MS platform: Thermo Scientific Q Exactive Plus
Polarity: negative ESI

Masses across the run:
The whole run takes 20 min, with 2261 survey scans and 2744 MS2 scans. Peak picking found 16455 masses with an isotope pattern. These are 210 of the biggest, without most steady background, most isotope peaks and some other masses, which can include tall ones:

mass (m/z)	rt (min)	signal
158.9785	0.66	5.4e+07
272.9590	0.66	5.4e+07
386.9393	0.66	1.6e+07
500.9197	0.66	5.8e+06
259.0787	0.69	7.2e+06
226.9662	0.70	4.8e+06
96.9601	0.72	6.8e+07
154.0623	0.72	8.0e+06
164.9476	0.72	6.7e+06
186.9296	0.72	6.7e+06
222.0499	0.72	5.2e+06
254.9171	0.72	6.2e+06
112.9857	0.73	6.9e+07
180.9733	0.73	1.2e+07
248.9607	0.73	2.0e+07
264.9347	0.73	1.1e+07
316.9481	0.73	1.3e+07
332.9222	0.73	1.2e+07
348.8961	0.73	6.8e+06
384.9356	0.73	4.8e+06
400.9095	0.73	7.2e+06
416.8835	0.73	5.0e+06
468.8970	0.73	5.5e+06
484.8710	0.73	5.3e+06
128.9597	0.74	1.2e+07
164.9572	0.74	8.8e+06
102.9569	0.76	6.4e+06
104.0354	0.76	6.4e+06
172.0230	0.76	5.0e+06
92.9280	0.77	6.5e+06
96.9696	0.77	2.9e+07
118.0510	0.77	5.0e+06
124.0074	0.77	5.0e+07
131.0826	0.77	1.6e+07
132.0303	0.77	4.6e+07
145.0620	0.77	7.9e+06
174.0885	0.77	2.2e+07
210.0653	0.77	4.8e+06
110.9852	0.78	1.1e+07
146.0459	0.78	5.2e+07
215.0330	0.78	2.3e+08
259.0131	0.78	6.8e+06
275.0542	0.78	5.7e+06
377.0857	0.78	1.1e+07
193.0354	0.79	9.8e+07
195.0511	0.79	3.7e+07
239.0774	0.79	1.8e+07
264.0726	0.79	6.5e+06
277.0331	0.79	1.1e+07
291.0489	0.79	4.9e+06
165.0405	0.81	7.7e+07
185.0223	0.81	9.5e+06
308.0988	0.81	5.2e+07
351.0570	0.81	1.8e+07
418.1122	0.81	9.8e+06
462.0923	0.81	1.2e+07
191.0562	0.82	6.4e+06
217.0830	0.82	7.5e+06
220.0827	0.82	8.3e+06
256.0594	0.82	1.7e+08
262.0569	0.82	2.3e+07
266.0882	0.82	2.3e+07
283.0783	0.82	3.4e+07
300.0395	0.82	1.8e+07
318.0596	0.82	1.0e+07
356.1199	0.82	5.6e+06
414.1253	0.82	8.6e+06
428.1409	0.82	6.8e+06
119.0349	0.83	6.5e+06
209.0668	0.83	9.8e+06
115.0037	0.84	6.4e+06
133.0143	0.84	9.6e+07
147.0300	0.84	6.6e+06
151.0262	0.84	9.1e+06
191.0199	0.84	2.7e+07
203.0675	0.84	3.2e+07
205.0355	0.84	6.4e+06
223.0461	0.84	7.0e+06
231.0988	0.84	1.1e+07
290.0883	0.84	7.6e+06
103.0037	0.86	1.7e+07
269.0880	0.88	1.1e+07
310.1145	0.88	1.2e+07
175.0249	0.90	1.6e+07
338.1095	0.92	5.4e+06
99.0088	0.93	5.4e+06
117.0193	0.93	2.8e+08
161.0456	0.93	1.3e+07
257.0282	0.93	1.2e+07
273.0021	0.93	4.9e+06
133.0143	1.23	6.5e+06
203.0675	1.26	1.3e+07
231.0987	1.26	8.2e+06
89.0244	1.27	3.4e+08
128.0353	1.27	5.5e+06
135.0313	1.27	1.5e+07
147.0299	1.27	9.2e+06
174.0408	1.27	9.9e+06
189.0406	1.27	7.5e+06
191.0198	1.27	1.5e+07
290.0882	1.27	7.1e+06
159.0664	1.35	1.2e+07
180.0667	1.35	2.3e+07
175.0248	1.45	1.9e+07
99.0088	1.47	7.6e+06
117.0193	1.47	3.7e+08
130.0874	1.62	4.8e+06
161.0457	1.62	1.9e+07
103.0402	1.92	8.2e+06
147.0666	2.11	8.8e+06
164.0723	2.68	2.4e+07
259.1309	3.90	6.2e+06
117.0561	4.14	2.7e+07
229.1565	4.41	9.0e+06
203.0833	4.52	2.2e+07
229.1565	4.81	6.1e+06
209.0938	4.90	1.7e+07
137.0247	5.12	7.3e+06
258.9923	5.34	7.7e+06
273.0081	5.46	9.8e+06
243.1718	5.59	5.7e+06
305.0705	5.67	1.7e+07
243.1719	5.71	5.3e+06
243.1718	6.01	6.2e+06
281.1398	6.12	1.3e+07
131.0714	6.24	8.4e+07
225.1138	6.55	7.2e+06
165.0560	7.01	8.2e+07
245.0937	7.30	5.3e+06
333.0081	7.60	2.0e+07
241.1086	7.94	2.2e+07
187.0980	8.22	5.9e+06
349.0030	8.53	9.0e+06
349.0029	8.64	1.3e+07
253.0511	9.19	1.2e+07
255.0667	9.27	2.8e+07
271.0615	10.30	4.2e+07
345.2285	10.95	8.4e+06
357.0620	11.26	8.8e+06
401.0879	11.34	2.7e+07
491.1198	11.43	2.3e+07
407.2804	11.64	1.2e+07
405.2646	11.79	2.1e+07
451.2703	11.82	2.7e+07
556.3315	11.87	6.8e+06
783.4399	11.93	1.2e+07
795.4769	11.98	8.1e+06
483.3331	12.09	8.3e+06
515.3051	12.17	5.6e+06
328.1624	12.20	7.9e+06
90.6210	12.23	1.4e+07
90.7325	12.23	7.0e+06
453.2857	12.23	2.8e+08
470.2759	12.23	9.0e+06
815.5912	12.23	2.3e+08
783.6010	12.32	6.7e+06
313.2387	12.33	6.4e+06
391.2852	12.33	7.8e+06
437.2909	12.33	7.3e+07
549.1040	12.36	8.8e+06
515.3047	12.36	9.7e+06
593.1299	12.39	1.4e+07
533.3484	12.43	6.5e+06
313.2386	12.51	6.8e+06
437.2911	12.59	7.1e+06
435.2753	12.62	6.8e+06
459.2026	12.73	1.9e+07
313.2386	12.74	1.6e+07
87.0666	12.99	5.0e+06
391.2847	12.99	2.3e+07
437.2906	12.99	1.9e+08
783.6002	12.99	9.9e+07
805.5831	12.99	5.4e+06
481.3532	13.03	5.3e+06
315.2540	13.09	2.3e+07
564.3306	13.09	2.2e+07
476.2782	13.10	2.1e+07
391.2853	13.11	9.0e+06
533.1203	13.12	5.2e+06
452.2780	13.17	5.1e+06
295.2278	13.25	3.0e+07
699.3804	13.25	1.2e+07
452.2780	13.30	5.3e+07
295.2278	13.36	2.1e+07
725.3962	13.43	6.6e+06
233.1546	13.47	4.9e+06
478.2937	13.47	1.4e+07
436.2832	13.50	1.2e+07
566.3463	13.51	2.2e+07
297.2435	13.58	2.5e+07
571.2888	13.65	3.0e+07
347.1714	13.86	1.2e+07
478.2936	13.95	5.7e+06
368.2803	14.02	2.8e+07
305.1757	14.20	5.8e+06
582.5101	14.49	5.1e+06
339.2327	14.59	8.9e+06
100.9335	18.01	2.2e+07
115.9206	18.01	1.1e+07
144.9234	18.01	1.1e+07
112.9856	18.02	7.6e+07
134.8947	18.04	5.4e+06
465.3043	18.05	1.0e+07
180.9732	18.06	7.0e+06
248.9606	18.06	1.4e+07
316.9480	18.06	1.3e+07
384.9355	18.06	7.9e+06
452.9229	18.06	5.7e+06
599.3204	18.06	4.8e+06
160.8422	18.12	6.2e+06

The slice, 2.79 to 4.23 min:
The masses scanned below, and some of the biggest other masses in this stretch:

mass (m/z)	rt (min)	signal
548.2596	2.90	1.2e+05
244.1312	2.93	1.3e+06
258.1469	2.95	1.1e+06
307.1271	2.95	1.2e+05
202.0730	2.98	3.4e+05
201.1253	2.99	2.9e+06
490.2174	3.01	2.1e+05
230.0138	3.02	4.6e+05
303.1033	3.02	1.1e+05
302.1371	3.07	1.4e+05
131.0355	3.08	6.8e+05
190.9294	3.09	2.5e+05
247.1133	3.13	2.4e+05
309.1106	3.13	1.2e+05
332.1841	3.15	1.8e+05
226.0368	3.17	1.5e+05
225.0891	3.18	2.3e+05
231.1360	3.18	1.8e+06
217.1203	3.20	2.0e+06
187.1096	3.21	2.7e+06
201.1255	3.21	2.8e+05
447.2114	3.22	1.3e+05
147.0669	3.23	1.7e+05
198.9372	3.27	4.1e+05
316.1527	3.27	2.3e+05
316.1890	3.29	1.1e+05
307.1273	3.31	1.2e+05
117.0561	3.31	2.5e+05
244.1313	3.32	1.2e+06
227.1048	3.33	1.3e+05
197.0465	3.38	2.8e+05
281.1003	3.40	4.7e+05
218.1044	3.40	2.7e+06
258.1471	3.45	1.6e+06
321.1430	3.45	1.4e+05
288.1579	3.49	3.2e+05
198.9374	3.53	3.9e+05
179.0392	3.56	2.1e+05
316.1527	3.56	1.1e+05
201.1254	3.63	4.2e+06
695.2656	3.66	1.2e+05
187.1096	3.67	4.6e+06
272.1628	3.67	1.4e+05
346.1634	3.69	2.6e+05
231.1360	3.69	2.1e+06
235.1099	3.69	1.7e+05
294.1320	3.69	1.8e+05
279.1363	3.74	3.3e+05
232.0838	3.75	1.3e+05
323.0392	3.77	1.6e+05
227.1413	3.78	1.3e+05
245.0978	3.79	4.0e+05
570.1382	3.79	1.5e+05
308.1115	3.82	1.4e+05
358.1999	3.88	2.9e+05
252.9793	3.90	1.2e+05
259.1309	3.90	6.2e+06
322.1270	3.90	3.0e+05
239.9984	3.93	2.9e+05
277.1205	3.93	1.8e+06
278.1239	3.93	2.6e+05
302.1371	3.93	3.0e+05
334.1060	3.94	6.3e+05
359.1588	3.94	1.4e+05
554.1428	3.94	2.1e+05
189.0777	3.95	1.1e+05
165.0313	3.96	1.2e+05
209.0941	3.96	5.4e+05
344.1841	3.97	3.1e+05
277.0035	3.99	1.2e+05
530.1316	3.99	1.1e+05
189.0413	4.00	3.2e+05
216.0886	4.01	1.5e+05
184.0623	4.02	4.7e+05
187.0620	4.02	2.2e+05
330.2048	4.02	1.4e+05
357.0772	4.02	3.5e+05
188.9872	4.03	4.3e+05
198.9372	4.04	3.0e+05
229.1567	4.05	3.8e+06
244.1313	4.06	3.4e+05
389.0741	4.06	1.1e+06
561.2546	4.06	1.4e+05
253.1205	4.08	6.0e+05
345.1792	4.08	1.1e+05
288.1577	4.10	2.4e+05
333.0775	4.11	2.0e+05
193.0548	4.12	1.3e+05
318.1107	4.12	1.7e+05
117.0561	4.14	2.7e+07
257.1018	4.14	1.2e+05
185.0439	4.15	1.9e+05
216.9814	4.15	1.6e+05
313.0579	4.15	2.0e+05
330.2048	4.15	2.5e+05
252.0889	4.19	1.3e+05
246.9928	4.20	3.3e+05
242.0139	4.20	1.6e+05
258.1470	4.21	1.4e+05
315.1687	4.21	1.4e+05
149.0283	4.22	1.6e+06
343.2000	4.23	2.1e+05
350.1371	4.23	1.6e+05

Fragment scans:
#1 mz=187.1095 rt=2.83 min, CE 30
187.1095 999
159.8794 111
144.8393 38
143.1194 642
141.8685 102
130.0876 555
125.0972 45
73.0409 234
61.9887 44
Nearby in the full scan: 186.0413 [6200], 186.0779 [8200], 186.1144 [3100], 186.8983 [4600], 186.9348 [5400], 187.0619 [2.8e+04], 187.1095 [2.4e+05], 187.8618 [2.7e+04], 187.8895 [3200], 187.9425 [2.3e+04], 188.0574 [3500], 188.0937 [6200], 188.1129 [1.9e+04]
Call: [M-H]- of C8H16N2O3; a weak lead is Gly-Leu, CC(C)CC(NC(=O)CN)C(=O)O or something close to it. Estimated probability 0.60. Likely class: Carboxylic acids and derivatives.
Peak assignments: 73.0409: C2H5N2O-; 130.0876: C6H12NO2-; 143.1194: C7H15N2O-; 187.1095: C8H15N2O3- (precursor)

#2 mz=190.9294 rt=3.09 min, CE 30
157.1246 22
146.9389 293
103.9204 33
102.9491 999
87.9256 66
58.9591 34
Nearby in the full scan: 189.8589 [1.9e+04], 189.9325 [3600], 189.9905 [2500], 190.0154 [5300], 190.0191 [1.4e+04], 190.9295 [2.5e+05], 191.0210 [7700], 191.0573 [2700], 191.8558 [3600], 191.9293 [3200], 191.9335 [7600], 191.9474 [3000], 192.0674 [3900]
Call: Likely inorganic or metal-containing ion. Estimated probability 0.80.

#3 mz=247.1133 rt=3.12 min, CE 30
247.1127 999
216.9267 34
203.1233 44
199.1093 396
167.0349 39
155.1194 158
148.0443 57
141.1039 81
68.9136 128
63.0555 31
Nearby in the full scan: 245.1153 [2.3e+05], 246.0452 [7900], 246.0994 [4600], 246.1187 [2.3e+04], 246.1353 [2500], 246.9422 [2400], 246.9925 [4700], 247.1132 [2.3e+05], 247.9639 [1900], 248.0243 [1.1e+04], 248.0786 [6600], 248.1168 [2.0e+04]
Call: Likely CSCCC(NC(=O)C(N)C(C)C)C(=O)O or a close isomer (C10H20N2O3S, [M-H]-). Estimated probability 0.82. Likely class: Carboxylic acids and derivatives.
Peak assignments: 141.1039: C7H13N2O-; 148.0443: C5H10NO2S-; 155.1194: C8H15N2O-; 199.1093: C9H15N2O3-; 203.1233: C9H19N2OS-; 247.1127: C10H19N2O3S- (precursor)

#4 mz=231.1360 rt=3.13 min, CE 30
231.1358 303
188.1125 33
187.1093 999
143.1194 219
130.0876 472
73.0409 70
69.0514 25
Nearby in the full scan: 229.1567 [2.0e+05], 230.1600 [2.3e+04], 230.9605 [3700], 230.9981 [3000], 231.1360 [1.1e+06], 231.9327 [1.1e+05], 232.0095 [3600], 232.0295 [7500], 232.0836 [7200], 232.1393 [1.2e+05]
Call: Ion C10H19N2O4-, likely [M-H]- of C10H20N2O4; structure open. Estimated probability 1.00.
Peak assignments: 73.0409: C2H5N2O-; 130.0876: C6H12NO2-; 143.1194: C7H15N2O-; 187.1093: C8H15N2O3-; 231.1358: C10H19N2O4- (precursor)

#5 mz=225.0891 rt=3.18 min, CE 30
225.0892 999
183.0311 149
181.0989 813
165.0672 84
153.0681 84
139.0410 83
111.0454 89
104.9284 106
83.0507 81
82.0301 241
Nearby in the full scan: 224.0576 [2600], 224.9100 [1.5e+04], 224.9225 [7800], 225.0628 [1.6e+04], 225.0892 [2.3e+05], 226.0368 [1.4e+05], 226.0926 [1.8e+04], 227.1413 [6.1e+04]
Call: The ion is C10H13N2O4-. Estimated probability 1.00. Likely class: Carboxylic acids and derivatives.
Peak assignments: 82.0301: C4H4NO-; 83.0507: C5H7O-; 111.0454: C6H7O2-; 139.0410: C7H7O3-; 165.0672: C8H9N2O2-; 181.0989: C9H13N2O2-; 225.0892: C10H13N2O4- (precursor)

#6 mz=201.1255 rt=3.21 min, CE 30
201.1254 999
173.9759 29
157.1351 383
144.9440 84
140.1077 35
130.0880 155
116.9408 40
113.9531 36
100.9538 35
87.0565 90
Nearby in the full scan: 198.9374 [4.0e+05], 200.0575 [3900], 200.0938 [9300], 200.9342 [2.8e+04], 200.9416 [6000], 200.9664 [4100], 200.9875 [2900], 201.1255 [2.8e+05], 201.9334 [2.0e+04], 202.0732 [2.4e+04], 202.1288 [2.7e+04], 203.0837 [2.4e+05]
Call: Ion C9H17N2O3-, likely [M-H]- of C9H18N2O3; structure open. Estimated probability 0.92. Likely class: Carboxylic acids and derivatives. This scan alone may not settle the call.
Peak assignments: 87.0565: C3H7N2O-; 130.0880: C6H12NO2-; 140.1077: C8H14NO-; 157.1351: C8H17N2O-; 201.1254: C9H17N2O3- (precursor)
Chance of each structure for C9H18N2O3 [M-H]-: Ala-Ile, CCC(C)C(NC(=O)C(C)N)C(=O)O, p=15%; Ala-Leu, CC(C)CC(NC(=O)C(C)N)C(=O)O, p=12%; not listed, p=73%

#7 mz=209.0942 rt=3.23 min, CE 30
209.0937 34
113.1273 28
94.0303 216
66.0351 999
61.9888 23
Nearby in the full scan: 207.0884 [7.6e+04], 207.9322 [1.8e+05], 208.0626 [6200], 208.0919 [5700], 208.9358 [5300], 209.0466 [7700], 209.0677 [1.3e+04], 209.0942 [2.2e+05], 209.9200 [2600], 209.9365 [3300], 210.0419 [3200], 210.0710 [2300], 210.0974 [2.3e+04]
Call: Ion C10H13N2O3-, likely [M-H]- of C10H14N2O3; structure open. Estimated probability 0.97. Likely class: Carboxylic acids and derivatives.
Peak assignments: 66.0351: C4H4N-; 94.0303: C5H4NO-; 209.0937: C10H13N2O3- (precursor)
Chance of each structure for C10H14N2O3 [M-H]-: 3-methyl-2-(1H-pyrrole-2-carbonylamino)butanoic acid, CC(C)C(NC(=O)c1ccc[nH]1)C(=O)O, p=28%; 1-(6-hydroxy-3-pyridyl)-4-(methylamino)butan-1-one, CNCCCC(=O)c1ccc(O)nc1O, p=5%; CC(C)C(N)C(=O)n1cccc1C(=O)O (in silico), p=3%; not listed, p=64%

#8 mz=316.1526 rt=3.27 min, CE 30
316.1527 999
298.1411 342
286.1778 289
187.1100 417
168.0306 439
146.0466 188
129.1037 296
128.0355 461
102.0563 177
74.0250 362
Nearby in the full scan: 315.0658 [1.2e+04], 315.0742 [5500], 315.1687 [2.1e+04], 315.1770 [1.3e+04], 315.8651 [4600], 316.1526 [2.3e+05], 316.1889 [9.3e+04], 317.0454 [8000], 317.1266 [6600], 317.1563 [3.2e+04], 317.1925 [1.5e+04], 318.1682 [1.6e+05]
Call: Ion C13H22N3O6-, likely [M-H]- of C13H23N3O6; structure open. Estimated probability 0.93.
Peak assignments: 74.0250: C2H4NO2-; 102.0563: C4H8NO2-; 128.0355: C5H6NO3-; 129.1037: C6H13N2O-; 146.0466: C5H8NO4-; 168.0306: C7H6NO4-; 298.1411: C13H20N3O5-; 316.1527: C13H22N3O6- (precursor)

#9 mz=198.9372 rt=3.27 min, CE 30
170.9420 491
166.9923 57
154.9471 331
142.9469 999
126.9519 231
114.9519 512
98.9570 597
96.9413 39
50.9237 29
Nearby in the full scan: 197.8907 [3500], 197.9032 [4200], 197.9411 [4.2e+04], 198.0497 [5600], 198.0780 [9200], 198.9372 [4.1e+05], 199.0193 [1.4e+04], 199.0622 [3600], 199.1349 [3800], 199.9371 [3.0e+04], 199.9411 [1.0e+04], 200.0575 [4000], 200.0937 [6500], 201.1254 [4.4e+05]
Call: Likely inorganic or metal-containing ion. Estimated probability 0.80.

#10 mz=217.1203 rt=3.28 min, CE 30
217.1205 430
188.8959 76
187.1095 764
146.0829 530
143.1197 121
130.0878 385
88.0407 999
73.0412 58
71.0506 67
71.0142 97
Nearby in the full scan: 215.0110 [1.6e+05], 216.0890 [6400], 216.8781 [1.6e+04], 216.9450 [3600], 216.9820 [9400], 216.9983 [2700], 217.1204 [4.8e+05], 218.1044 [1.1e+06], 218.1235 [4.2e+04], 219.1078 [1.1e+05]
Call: Ion C9H17N2O4-, likely [M-H]- of C9H18N2O4; structure open. Estimated probability 0.99. Likely class: Carboxylic acids and derivatives.
Peak assignments: 71.0142: C3H3O2-; 71.0506: C4H7O-; 73.0412: C2H5N2O-; 88.0407: C3H6NO2-; 130.0878: C6H12NO2-; 143.1197: C7H15N2O-; 146.0829: C6H12NO3-; 187.1095: C8H15N2O3-; 217.1205: C9H17N2O4- (precursor)
Chance of each structure for C9H18N2O4 [M-H]-: Serylleucine, CC(C)CC(NC(=O)C(N)CO)C(=O)O, p=19%; Ser-Ile, CCC(C)C(NC(=O)C(N)CO)C(=O)O, p=11%; CCC(C)C(N)C(=O)OC(=O)C(N)CO, p=4%; not listed, p=66%

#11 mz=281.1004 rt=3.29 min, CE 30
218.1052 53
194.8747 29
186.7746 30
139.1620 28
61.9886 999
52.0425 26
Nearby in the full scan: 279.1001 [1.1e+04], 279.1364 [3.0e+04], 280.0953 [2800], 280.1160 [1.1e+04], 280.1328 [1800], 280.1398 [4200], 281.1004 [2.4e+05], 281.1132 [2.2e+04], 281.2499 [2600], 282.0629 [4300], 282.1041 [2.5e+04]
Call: The ion is C9H17N2O8-. This scan alone may not settle the call. Estimated probability 0.94.

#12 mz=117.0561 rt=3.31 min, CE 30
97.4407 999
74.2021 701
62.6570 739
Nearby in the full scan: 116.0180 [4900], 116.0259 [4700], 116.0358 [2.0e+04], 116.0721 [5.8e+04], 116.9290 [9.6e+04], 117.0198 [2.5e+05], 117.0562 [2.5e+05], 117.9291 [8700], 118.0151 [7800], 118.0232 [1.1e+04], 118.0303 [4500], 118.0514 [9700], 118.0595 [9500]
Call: The ion is C5H9O3-. This scan alone may not settle the call. Much of the strong signal is not assigned to this ion. The spectrum may be mixed.

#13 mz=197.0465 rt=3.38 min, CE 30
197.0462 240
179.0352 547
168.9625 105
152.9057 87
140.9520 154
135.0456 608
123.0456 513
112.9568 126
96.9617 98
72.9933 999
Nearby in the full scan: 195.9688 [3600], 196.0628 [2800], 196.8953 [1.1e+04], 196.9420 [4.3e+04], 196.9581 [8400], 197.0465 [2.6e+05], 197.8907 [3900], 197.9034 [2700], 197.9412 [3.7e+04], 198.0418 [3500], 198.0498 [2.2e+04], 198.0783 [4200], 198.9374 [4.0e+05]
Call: The ion is C9H9O5-. Estimated probability 1.00.
Peak assignments: 72.9933: C2HO3-; 123.0456: C7H7O2-; 135.0456: C8H7O2-; 179.0352: C9H7O4-; 197.0462: C9H9O5- (precursor)

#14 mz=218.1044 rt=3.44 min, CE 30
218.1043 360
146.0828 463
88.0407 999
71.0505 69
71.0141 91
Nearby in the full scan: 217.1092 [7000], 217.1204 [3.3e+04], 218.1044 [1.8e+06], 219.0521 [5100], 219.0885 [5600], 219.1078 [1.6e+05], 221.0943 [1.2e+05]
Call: C9H17NO5, seen as [M-H]-. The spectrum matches pantothenic acid, CC(C)(CO)C(O)C(=O)NCCC(=O)O (MSI level 2).
Peak assignments: 71.0141: C3H3O2-; 71.0505: C4H7O- (piece *C(C)(C)CO); 88.0407: C3H6NO2-; 146.0828: C6H12NO3- (piece *NC(=O)C(O)C(C)(C)CO); 218.1043: C9H16NO5- (precursor)

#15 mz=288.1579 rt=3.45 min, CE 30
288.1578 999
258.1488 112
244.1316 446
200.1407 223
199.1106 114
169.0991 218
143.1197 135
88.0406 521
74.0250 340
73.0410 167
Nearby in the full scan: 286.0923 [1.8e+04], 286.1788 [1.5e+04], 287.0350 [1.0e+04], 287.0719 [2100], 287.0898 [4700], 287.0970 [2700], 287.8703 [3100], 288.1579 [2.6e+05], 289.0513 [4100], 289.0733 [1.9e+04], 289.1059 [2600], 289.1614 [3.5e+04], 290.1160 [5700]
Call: Ion C12H22N3O5-, likely [M-H]- of C12H23N3O5; structure open. Estimated probability 1.00.
Peak assignments: 73.0410: C2H5N2O-; 74.0250: C2H4NO2-; 88.0406: C3H6NO2-; 143.1197: C7H15N2O-; 169.0991: C8H13N2O2-; 199.1106: C12H13N3-•; 200.1407: C9H18N3O2-; 288.1578: C12H22N3O5- (precursor)

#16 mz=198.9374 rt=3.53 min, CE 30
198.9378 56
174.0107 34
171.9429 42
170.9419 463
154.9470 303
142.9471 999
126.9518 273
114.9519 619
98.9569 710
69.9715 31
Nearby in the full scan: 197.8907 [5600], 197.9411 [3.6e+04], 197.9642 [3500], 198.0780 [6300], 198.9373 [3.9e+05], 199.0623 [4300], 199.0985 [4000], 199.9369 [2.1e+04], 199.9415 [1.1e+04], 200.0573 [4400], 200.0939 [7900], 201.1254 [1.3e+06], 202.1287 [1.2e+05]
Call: Likely inorganic or metal-containing ion. Estimated probability 0.80.

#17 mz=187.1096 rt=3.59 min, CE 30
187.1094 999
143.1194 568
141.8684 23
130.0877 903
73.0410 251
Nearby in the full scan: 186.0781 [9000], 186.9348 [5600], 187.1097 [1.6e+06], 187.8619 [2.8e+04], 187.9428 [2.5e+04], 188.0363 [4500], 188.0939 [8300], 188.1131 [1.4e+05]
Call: C8H16N2O3, seen as [M-H]-. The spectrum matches Gly-Leu, C(N)C(=O)NC(CC(C)C)C(=O)O (MSI level 2). Could also be Gly-Ile (CCC(C)C(NC(=O)CN)C(=O)O).
Peak assignments: 73.0410: C2H5N2O-; 130.0877: C6H12NO2-; 143.1194: C7H15N2O-; 187.1094: C8H15N2O3- (precursor)

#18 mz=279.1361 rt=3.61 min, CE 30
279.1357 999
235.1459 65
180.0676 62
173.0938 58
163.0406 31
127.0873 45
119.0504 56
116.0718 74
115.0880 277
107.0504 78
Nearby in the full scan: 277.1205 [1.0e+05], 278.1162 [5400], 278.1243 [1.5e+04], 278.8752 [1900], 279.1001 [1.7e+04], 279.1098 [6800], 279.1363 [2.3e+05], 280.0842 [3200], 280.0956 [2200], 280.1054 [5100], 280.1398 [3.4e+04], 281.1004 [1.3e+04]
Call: Formula C14H20N2O4, ion [M-H]-. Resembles Val-Tyr (CC(C)C(N)C(=O)NC(Cc1ccc(O)cc1)C(=O)O) but not peak for peak; possibly an isomer.
Peak assignments: 107.0504: C7H7O-; 115.0880: C5H11N2O-; 119.0504: C8H7O-; 163.0406: C9H7O3-; 173.0938: C7H13N2O3-; 180.0676: C9H10NO3-; 235.1459: C13H19N2O2-; 279.1357: C14H19N2O4- (precursor)

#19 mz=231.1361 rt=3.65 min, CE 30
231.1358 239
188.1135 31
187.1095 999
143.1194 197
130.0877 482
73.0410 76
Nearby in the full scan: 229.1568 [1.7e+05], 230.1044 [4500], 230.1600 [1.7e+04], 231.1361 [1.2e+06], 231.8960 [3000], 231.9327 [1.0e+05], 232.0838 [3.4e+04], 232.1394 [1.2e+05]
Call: Ion C10H19N2O4-, likely [M-H]- of C10H20N2O4; structure open. Estimated probability 1.00. Likely class: Carboxylic acids and derivatives.
Peak assignments: 73.0410: C2H5N2O-; 130.0877: C6H12NO2-; 143.1194: C7H15N2O-; 187.1095: C8H15N2O3-; 231.1358: C10H19N2O4- (precursor)

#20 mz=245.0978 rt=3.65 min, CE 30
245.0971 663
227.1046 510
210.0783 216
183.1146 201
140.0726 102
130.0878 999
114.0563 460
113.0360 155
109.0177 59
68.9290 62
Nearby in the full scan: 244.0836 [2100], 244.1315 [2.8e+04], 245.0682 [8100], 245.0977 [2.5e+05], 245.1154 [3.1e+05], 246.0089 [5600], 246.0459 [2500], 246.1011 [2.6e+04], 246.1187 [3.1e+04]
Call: Formula: undetermined. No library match. The spectrum may be mixed.

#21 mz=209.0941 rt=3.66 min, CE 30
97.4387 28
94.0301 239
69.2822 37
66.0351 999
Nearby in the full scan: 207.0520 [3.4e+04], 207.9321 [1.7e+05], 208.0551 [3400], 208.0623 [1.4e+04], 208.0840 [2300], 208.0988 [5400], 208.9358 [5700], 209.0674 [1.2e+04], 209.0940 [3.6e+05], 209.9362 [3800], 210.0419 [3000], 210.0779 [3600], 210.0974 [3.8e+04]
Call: Ion C10H13N2O3-, likely [M-H]- of C10H14N2O3; structure open. Estimated probability 0.97. Likely class: Carboxylic acids and derivatives.
Peak assignments: 66.0351: C4H4N-; 94.0301: C5H4NO-
Chance of each structure for C10H14N2O3 [M-H]-: 3-methyl-2-(1H-pyrrole-2-carbonylamino)butanoic acid, CC(C)C(NC(=O)c1ccc[nH]1)C(=O)O, p=28%; 1-(6-hydroxy-3-pyridyl)-4-(methylamino)butan-1-one, CNCCCC(=O)c1ccc(O)nc1O, p=5%; CC(C)C(N)C(=O)n1cccc1C(=O)O (in silico), p=3%; not listed, p=64%

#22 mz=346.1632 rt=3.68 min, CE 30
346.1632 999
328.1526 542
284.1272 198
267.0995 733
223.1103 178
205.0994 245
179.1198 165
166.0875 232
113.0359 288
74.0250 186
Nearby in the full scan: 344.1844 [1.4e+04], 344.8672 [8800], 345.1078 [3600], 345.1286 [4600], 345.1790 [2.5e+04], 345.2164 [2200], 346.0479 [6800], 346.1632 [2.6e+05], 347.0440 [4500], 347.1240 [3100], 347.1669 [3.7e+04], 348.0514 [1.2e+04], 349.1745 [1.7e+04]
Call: Ion C14H24N3O7-, likely [M-H]- of C14H25N3O7; structure open. Estimated probability 0.98.
Peak assignments: 74.0250: C2H4NO2-; 113.0359: C4H5N2O2-; 166.0875: C9H12NO2-; 179.1198: C10H15N2O-; 205.0994: C11H13N2O2-; 267.0995: C12H15N2O5-; 328.1526: C14H22N3O6-; 346.1632: C14H24N3O7- (precursor)
Chance of each structure for C14H25N3O7 [M-H]-: Asp-Ile-Thr, CCC(C)C(NC(=O)C(N)CC(=O)O)C(=O)NC(C(=O)O)C(C)O, p=16%; Asp-Leu-Thr, CC(C)CC(NC(=O)C(N)CC(=O)O)C(=O)NC(C(=O)O)C(C)O, p=16%; not listed, p=68%

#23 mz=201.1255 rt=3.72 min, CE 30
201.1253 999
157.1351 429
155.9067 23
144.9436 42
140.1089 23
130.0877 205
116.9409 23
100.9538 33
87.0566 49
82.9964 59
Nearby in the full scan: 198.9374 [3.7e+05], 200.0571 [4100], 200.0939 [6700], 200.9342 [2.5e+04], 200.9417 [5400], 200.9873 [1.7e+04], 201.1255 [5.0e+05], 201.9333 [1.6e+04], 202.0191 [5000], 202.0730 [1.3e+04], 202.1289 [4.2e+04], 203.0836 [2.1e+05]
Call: [M-H]- of C9H18N2O3; a weak lead is Ala-Leu, CC(C)CC(NC(=O)C(C)N)C(=O)O or something close to it. Estimated probability 0.54.
Peak assignments: 87.0566: C3H7N2O-; 130.0877: C6H12NO2-; 140.1089: C8H14NO-; 157.1351: C8H17N2O-; 201.1253: C9H17N2O3- (precursor)

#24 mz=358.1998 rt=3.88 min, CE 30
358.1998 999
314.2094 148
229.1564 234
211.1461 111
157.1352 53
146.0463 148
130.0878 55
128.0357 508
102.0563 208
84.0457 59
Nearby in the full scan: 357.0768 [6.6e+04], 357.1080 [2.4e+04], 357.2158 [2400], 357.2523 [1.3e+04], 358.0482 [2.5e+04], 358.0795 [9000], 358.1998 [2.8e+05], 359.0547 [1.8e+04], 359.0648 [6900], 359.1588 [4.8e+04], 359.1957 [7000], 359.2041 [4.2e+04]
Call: The ion is C16H28N3O6-. Estimated probability 1.00.
Peak assignments: 84.0457: C4H6NO-; 102.0563: C4H8NO2-; 128.0357: C5H6NO3-; 130.0878: C6H12NO2-; 146.0463: C5H8NO4-; 157.1352: C8H17N2O-; 211.1461: C11H19N2O2-; 229.1564: C11H21N2O3-; 314.2094: C15H28N3O4-; 358.1998: C16H28N3O6- (precursor)

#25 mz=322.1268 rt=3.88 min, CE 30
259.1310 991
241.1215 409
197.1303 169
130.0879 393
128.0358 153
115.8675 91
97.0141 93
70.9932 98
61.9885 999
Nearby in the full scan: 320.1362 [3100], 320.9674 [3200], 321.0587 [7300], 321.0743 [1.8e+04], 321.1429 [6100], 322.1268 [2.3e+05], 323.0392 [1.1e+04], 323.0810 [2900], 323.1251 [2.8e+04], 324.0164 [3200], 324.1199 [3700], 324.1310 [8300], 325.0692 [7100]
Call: Formula: undetermined. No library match.

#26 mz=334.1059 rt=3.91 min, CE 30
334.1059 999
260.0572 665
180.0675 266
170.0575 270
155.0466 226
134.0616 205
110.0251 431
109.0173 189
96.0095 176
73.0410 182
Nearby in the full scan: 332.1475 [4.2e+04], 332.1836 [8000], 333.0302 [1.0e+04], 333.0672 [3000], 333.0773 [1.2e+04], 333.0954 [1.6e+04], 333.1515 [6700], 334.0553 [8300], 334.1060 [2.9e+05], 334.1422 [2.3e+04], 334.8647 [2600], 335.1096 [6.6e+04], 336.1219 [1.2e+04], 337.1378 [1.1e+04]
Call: Tentative formulas, best first: C15H16N3O6- 0.16. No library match.

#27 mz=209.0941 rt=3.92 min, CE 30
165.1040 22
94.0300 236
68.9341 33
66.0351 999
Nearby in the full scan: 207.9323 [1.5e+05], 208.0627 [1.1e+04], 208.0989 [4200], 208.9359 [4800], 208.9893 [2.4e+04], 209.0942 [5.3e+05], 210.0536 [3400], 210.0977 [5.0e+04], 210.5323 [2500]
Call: Ion C10H13N2O3-, likely [M-H]- of C10H14N2O3; structure open. Estimated probability 0.97.
Peak assignments: 66.0351: C4H4N-; 94.0300: C5H4NO-
Chance of each structure for C10H14N2O3 [M-H]-: 3-methyl-2-(1H-pyrrole-2-carbonylamino)butanoic acid, CC(C)C(NC(=O)c1ccc[nH]1)C(=O)O, p=28%; 1-(6-hydroxy-3-pyridyl)-4-(methylamino)butan-1-one, CNCCCC(=O)c1ccc(O)nc1O, p=5%; CC(C)C(N)C(=O)n1cccc1C(=O)O (in silico), p=3%; not listed, p=64%

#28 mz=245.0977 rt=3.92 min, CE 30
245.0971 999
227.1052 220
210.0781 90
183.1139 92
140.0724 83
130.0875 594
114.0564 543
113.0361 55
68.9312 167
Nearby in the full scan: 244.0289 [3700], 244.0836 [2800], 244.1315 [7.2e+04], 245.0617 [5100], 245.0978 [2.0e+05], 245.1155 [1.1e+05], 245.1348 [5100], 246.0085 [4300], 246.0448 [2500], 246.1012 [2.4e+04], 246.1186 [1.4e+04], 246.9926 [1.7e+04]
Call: Formula: undetermined. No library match.

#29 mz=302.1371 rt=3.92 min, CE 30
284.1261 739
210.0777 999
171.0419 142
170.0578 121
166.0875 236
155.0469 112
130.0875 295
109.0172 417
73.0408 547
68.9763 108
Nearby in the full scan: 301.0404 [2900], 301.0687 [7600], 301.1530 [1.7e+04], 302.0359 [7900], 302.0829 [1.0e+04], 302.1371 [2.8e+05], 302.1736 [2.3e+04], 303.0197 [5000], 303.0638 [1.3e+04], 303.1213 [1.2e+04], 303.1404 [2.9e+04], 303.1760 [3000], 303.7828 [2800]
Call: Ion C12H20N3O6-, likely [M-H]- of C12H21N3O6; structure open. Estimated probability 0.99.
Peak assignments: 73.0408: C2H5N2O-; 109.0172: C5H3NO2-•; 130.0875: C6H12NO2-; 155.0469: C6H7N2O3-; 166.0875: C9H12NO2-; 170.0578: C6H8N3O3-; 171.0419: C6H7N2O4-; 210.0777: C10H12NO4-; 284.1261: C12H18N3O5-
Chance of each structure for C12H21N3O6 [M-H]-: Gly-Asp-Ile, CCC(C)C(NC(=O)C(CC(=O)O)NC(=O)CN)C(=O)O, p=16%; Gly-Asp-Leu, CC(C)CC(NC(=O)C(CC(=O)O)NC(=O)CN)C(=O)O, p=11%; not listed, p=73%

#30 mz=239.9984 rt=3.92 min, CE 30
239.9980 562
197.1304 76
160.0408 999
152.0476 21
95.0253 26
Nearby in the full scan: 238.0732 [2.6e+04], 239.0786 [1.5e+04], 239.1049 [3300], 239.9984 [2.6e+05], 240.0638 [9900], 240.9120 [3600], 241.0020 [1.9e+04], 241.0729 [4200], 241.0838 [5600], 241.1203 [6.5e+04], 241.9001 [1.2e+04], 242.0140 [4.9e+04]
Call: Ion C9H6NO5S-, likely [M-H]- of C9H7NO5S; structure open. This scan alone may not settle the call. Estimated probability 0.91.
Peak assignments: 160.0408: C9H6NO2-; 239.9980: C9H6NO5S- (precursor)

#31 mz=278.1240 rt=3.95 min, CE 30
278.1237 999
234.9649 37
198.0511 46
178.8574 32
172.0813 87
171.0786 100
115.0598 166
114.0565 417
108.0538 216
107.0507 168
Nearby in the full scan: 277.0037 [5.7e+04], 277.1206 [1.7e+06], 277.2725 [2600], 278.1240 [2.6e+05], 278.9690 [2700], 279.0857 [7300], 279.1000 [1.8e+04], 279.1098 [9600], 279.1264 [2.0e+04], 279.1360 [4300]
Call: Formula: undetermined. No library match.

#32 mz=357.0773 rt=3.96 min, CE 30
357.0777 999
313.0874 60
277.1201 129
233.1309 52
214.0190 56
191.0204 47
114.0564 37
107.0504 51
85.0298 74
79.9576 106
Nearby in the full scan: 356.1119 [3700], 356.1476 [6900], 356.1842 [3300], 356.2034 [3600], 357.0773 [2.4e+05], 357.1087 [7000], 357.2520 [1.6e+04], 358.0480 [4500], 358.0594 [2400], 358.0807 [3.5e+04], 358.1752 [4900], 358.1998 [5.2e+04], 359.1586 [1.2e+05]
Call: Ion C14H17N2O7S-, likely [M-H]- of C14H18N2O7S; structure open. Estimated probability 0.97. Likely class: Carboxylic acids and derivatives.
Peak assignments: 85.0298: C4H5O2-; 107.0504: C7H7O-; 114.0564: C5H8NO2-; 191.0204: C6H7O7-; 214.0190: C8H8NO4S-; 233.1309: C13H17N2O2-; 277.1201: C14H17N2O4-; 313.0874: C13H17N2O5S-; 357.0777: C14H17N2O7S- (precursor)
Chance of each structure for C14H18N2O7S [M-H]-: NC(Cc1ccc(OS(=O)(=O)O)cc1)C(=O)N1CCCC1C(=O)O (in silico), p=19%; not listed, p=81%

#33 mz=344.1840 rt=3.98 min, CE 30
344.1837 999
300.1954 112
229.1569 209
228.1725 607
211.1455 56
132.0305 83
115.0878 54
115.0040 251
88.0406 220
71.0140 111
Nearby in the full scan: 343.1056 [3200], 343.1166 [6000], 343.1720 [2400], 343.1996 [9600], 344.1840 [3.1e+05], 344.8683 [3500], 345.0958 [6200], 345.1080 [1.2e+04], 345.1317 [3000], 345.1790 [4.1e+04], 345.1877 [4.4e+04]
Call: The ion is C15H26N3O6-. Estimated probability 1.00.
Peak assignments: 71.0140: C3H3O2-; 88.0406: C3H6NO2-; 115.0040: C4H3O4-; 115.0878: C5H11N2O-; 132.0305: C4H6NO4-; 211.1455: C11H19N2O2-; 228.1725: C11H22N3O2-; 229.1569: C11H21N2O3-; 344.1837: C15H26N3O6- (precursor)

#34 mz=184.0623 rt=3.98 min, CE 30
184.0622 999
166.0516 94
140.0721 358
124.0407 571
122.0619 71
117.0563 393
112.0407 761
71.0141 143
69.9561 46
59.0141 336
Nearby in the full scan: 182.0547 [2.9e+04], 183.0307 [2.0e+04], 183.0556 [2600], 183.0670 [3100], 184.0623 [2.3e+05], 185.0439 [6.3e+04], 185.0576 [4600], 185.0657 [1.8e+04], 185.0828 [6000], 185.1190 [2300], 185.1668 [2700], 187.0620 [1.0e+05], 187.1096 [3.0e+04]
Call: The ion is C8H10NO4-. Estimated probability 1.00.
Peak assignments: 59.0141: C2H3O2-; 71.0141: C3H3O2-; 112.0407: C5H6NO2-; 117.0563: C5H9O3-; 122.0619: C7H8NO-; 124.0407: C6H6NO2-; 140.0721: C7H10NO2-; 166.0516: C8H8NO3-; 184.0622: C8H10NO4- (precursor)

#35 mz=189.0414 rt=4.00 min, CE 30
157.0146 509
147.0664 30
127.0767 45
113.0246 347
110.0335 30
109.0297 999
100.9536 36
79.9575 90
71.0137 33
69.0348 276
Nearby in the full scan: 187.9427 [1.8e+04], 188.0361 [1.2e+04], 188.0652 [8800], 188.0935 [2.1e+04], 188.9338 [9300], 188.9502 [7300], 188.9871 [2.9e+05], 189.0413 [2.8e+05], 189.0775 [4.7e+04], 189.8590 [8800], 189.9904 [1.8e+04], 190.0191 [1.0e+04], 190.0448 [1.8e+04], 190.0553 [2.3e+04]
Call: Ion C7H9O6-, likely [M-H]- of C7H10O6; structure open. Estimated probability 0.71. The spectrum may be mixed.
Peak assignments: 69.0348: C4H5O-; 109.0297: C6H5O2-; 113.0246: C5H5O3-; 157.0146: C6H5O5-
Chance of each structure for C7H10O6 [M-H]-: 2-methoxycarbonylpentanedioic acid, COC(=O)C(CCC(=O)O)C(=O)O, p=6%; 3-methoxycarbonylpentanedioic acid, COC(=O)C(CC(=O)O)CC(=O)O, p=4%; not listed, p=90%

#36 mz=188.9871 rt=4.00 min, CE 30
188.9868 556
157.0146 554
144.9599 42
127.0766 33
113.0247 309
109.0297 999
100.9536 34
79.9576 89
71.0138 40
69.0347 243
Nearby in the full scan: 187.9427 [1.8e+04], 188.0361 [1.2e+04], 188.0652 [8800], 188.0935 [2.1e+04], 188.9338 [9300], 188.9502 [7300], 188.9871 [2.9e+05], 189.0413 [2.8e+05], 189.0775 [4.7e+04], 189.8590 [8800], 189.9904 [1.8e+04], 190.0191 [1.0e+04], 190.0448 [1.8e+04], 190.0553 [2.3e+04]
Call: Tentative composition C6H5O5S-. Estimated probability 0.66. The spectrum may be mixed.
Peak assignments: 69.0347: C4H5O-; 109.0297: C6H5O2-; 113.0247: C5H5O3-; 144.9599: C4HO4S-; 157.0146: C6H5O5-; 188.9868: C6H5O5S- (precursor)
Chance of each structure for C6H6O5S [M-H]-: Quinol sulfate, O=S(=O)(O)Oc1ccc(O)cc1, p=16%; Pyrocatechol sulfate, O=S(=O)(O)Oc1ccccc1O, p=8%; resorcinol sulfate, O=S(=O)(O)Oc1cccc(O)c1, p=7%; Dobesilic acid, O=S(=O)(O)c1cc(O)ccc1O, p=6%; not listed, p=63%

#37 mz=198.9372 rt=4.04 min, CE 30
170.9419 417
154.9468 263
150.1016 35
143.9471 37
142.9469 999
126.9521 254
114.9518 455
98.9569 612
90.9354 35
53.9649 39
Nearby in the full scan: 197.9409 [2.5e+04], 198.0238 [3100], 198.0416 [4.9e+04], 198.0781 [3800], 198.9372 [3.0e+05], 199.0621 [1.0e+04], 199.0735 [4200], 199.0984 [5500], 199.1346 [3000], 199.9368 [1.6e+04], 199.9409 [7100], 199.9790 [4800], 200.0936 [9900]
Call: Likely inorganic or metal-containing ion. Estimated probability 0.80.

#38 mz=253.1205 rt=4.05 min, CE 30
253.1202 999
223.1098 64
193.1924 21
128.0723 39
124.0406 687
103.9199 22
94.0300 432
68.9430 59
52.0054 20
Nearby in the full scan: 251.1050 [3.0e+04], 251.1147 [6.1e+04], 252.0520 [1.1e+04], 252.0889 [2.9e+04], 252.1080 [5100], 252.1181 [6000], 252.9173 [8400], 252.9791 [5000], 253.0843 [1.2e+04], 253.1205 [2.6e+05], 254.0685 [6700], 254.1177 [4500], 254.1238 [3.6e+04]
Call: Ion C12H17N2O4-, likely [M-H]- of C12H18N2O4; structure open. Estimated probability 1.00.
Peak assignments: 94.0300: C5H4NO-; 124.0406: C6H6NO2-; 128.0723: C6H10NO2-; 223.1098: C11H15N2O3-; 253.1202: C12H17N2O4- (precursor)
Chance of each structure for C12H18N2O4 [M-H]-: pyrraline, NC(CCCCn1c(C=O)ccc1CO)C(=O)O, p=23%; Pyridosine, Cc1cc(=O)c(O)cn1CCCCC(N)C(=O)O, p=6%; NC(CCCC[n+]1cc([O-])cc(CO)c1)C(=O)O, p=3%; CCCCC(Nn1c(C=O)ccc1CO)C(=O)O, p=3%; not listed, p=65%

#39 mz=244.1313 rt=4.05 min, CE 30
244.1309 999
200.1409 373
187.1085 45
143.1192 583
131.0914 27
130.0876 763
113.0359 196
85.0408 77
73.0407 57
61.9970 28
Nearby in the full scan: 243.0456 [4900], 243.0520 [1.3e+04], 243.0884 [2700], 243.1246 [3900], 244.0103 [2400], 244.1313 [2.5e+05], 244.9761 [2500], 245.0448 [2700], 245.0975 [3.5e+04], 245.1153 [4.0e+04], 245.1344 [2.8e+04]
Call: Level 3: related to the [M-H]- ion of Gly-Gly-Gly, NCC(=O)NCC(=O)NCC(=O)O, with +C4H8 (+56.0626 Da). So [M-H]- of C10H19N3O4.
Peak assignments: 73.0407: C2H5N2O-; 85.0408: C3H5N2O-; 113.0359: C4H5N2O2-; 130.0876: C6H12NO2-; 143.1192: C7H15N2O-; 187.1085: C8H15N2O3-; 200.1409: C9H18N3O2-; 244.1309: C10H18N3O4- (precursor)

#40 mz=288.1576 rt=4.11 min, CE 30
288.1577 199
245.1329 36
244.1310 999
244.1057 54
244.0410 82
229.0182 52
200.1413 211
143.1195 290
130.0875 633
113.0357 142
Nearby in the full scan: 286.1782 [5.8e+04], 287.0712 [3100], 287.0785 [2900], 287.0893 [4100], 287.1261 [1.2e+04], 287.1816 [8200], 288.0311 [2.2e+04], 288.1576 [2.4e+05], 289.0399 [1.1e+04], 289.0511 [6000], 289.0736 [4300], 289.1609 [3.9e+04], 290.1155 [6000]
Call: Ion C12H22N3O5-, likely [M-H]- of C12H23N3O5; structure open. Estimated probability 0.98.
Peak assignments: 113.0357: C4H5N2O2-; 130.0875: C6H12NO2-; 143.1195: C7H15N2O-; 200.1413: C9H18N3O2-; 244.1310: C10H18N3O4-; 288.1577: C12H22N3O5- (precursor)
Chance of each structure for C12H23N3O5 [M-H]-: Thr-Gly-Ile, CCC(C)C(NC(=O)CNC(=O)C(N)C(C)O)C(=O)O, p=7%; Thr-Gly-Leu, CC(C)CC(NC(=O)CNC(=O)C(N)C(C)O)C(=O)O, p=5%; Gly-Thr-Leu, CC(C)CC(NC(=O)C(NC(=O)CN)C(C)O)C(=O)O, p=3%; not listed, p=85%

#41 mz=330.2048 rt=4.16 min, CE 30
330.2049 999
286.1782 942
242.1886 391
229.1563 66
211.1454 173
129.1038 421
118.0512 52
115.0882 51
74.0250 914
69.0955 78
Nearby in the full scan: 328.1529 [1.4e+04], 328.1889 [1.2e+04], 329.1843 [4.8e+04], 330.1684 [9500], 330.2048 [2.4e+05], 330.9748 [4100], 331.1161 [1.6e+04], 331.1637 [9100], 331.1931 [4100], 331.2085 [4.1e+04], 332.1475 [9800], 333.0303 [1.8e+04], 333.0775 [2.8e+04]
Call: Ion C15H28N3O5-, likely [M-H]- of C15H29N3O5; structure open. Estimated probability 1.00.
Peak assignments: 74.0250: C2H4NO2-; 115.0882: C5H11N2O-; 118.0512: C4H8NO3-; 129.1038: C6H13N2O-; 211.1454: C11H19N2O2-; 229.1563: C11H21N2O3-; 286.1782: C13H24N3O4-; 330.2049: C15H28N3O5- (precursor)

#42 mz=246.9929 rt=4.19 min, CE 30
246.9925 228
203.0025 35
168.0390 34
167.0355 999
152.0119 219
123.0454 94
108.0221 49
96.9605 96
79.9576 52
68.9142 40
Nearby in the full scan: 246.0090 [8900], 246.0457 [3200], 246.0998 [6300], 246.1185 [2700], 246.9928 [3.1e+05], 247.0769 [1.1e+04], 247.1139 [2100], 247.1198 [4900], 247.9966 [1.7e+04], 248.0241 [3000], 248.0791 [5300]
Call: Neutral formula C8H8O7S ([M-H]-); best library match vanillic acid sulfateacid lactone, SMILES COc1cc(C(=O)O)ccc1OS(=O)(=O)O. Isomers are not excluded.
Peak assignments: 96.9605: HO4S- hydrogen sulfate; 123.0454: C7H7O2-; 152.0119: C7H4O4-•; 167.0355: C8H7O4- (piece *Oc1ccc(C(=O)O)cc1OC); 203.0025: C7H7O5S-; 246.9925: C8H7O7S- (precursor)

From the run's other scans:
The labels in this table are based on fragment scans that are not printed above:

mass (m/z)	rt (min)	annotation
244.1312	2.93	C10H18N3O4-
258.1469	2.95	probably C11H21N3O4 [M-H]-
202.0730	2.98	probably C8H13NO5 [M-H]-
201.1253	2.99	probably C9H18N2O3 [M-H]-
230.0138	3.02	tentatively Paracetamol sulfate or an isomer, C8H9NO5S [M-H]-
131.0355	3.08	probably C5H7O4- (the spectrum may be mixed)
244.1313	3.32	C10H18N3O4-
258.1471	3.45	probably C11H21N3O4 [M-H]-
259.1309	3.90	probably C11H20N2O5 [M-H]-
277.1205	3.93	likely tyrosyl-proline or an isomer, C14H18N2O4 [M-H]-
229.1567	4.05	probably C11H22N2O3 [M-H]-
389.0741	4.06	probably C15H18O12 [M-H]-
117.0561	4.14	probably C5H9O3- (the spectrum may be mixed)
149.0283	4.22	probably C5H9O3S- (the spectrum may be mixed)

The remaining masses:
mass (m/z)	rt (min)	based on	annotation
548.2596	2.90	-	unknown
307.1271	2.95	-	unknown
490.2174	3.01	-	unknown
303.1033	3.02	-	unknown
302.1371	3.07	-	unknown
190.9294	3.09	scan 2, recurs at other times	probably an inorganic or metal-containing ion (perhaps background, or a peak's tail)
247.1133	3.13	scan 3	likely CSCCC(NC(=O)C(N)C(C)C)C(=O)O or an isomer, C10H20N2O3S [M-H]-
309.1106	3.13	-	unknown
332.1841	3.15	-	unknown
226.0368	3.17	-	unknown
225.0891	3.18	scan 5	C10H13N2O4-
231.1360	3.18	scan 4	probably C10H20N2O4 [M-H]-
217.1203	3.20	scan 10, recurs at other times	probably C9H18N2O4 [M-H]- (perhaps background, or a peak's tail)
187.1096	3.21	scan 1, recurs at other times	tentatively Gly-Leu or an isomer, C8H16N2O3 [M-H]- (perhaps background, or a peak's tail)
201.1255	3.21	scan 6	probably C9H18N2O3 [M-H]-
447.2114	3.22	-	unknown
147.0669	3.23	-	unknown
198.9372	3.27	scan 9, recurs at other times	probably an inorganic or metal-containing ion (perhaps background, or a peak's tail)
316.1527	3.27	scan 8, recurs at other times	probably C13H23N3O6 [M-H]- (perhaps background, or a peak's tail)
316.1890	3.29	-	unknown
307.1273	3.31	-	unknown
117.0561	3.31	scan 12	probably C5H9O3- (the spectrum may be mixed)
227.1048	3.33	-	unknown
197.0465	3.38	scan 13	C9H9O5-
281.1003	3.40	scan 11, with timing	probably [M+NO3]- of the molecule that gives 218.1044 (putatively pantothenic acid)
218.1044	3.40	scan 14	putatively pantothenic acid, C9H17NO5 [M-H]-
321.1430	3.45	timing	probably [M+NO3]- of the molecule that gives 258.1471 (C11H21N3O4)
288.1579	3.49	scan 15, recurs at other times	probably C12H23N3O5 [M-H]- (perhaps background, or a peak's tail)
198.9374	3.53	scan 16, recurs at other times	probably an inorganic or metal-containing ion (perhaps background, or a peak's tail)
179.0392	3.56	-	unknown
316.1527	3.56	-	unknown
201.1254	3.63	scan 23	tentatively Ala-Leu or an isomer, C9H18N2O3 [M-H]-
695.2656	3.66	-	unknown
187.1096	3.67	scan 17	putatively Gly-Leu or an isomer, C8H16N2O3 [M-H]-
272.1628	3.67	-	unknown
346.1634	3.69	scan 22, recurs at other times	probably C14H25N3O7 [M-H]- (perhaps background, or a peak's tail)
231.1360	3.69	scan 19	probably C10H20N2O4 [M-H]-
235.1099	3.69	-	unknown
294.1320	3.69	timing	probably [M+NO3]- of the molecule that gives 231.1360 (C10H20N2O4)
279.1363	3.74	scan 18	tentatively Val-Tyr or an isomer, C14H20N2O4 [M-H]-
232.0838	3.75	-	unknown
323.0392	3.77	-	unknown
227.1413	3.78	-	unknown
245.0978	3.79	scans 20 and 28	unknown
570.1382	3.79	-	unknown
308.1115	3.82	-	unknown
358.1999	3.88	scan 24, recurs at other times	C16H28N3O6- (perhaps background, or a peak's tail)
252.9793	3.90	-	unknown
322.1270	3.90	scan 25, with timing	probably [M+NO3]- of the molecule that gives 259.1309 (C11H20N2O5)
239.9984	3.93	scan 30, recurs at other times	probably C9H7NO5S [M-H]- (perhaps background, or a peak's tail)
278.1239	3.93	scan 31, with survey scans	probably an isotope peak of 277.1205
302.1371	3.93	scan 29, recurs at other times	probably C12H21N3O6 [M-H]- (perhaps background, or a peak's tail)
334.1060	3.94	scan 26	unknown
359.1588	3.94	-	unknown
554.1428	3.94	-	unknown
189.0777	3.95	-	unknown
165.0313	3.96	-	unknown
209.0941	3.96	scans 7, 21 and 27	probably C10H14N2O3 [M-H]-
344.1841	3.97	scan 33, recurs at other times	C15H26N3O6- (perhaps background, or a peak's tail)
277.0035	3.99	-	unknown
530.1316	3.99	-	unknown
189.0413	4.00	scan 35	probably C7H10O6 [M-H]- (the spectrum may be mixed)
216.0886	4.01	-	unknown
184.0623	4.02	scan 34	C8H10NO4-
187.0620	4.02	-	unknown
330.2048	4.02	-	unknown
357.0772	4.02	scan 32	probably C14H18N2O7S [M-H]-
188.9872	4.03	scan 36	tentatively C6H5O5S- (the spectrum may be mixed)
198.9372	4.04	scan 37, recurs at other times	probably an inorganic or metal-containing ion (perhaps background, or a peak's tail)
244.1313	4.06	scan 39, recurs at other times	probably C10H19N3O4 [M-H]- (perhaps background, or a peak's tail)
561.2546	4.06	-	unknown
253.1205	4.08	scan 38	probably C12H18N2O4 [M-H]-
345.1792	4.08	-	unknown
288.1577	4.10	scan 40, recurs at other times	probably C12H23N3O5 [M-H]- (perhaps background, or a peak's tail)
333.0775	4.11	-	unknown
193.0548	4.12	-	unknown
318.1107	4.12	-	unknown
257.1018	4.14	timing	probably [2M+Na-2H]- of the molecule that gives 117.0561 (C5H10O3)
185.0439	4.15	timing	probably [M-H+HCOONa]- of the molecule that gives 117.0561 (C5H10O3)
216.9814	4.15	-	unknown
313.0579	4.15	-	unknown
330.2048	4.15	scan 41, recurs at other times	probably C15H29N3O5 [M-H]- (perhaps background, or a peak's tail)
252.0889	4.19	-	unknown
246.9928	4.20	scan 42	putatively vanillic acid sulfateacid lactone, C8H8O7S [M-H]-
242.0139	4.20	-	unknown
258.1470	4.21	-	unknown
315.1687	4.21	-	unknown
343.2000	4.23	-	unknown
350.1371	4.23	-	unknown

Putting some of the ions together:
- At 3.40 min, 2 masses probably come from one molecule, putatively pantothenic acid (C9H17NO5): 218.1044 [M-H]- and 281.1003 [M+NO3]-.
- At 3.45 min, 2 masses probably come from one molecule, C11H21N3O4: 258.1471 [M-H]- and 321.1430 [M+NO3]-.
- At 3.69 min, 2 masses probably come from one molecule, C10H20N2O4: 231.1360 [M-H]- and 294.1320 [M+NO3]-.
- At 3.90 min, 2 masses probably come from one molecule, C11H20N2O5: 259.1309 [M-H]- and 322.1270 [M+NO3]-.
- At 4.14 min, 3 masses probably come from one molecule, C5H10O3: 117.0561 [M-H]-, 185.0439 [M-H+HCOONa]- and 257.1018 [2M+Na-2H]-.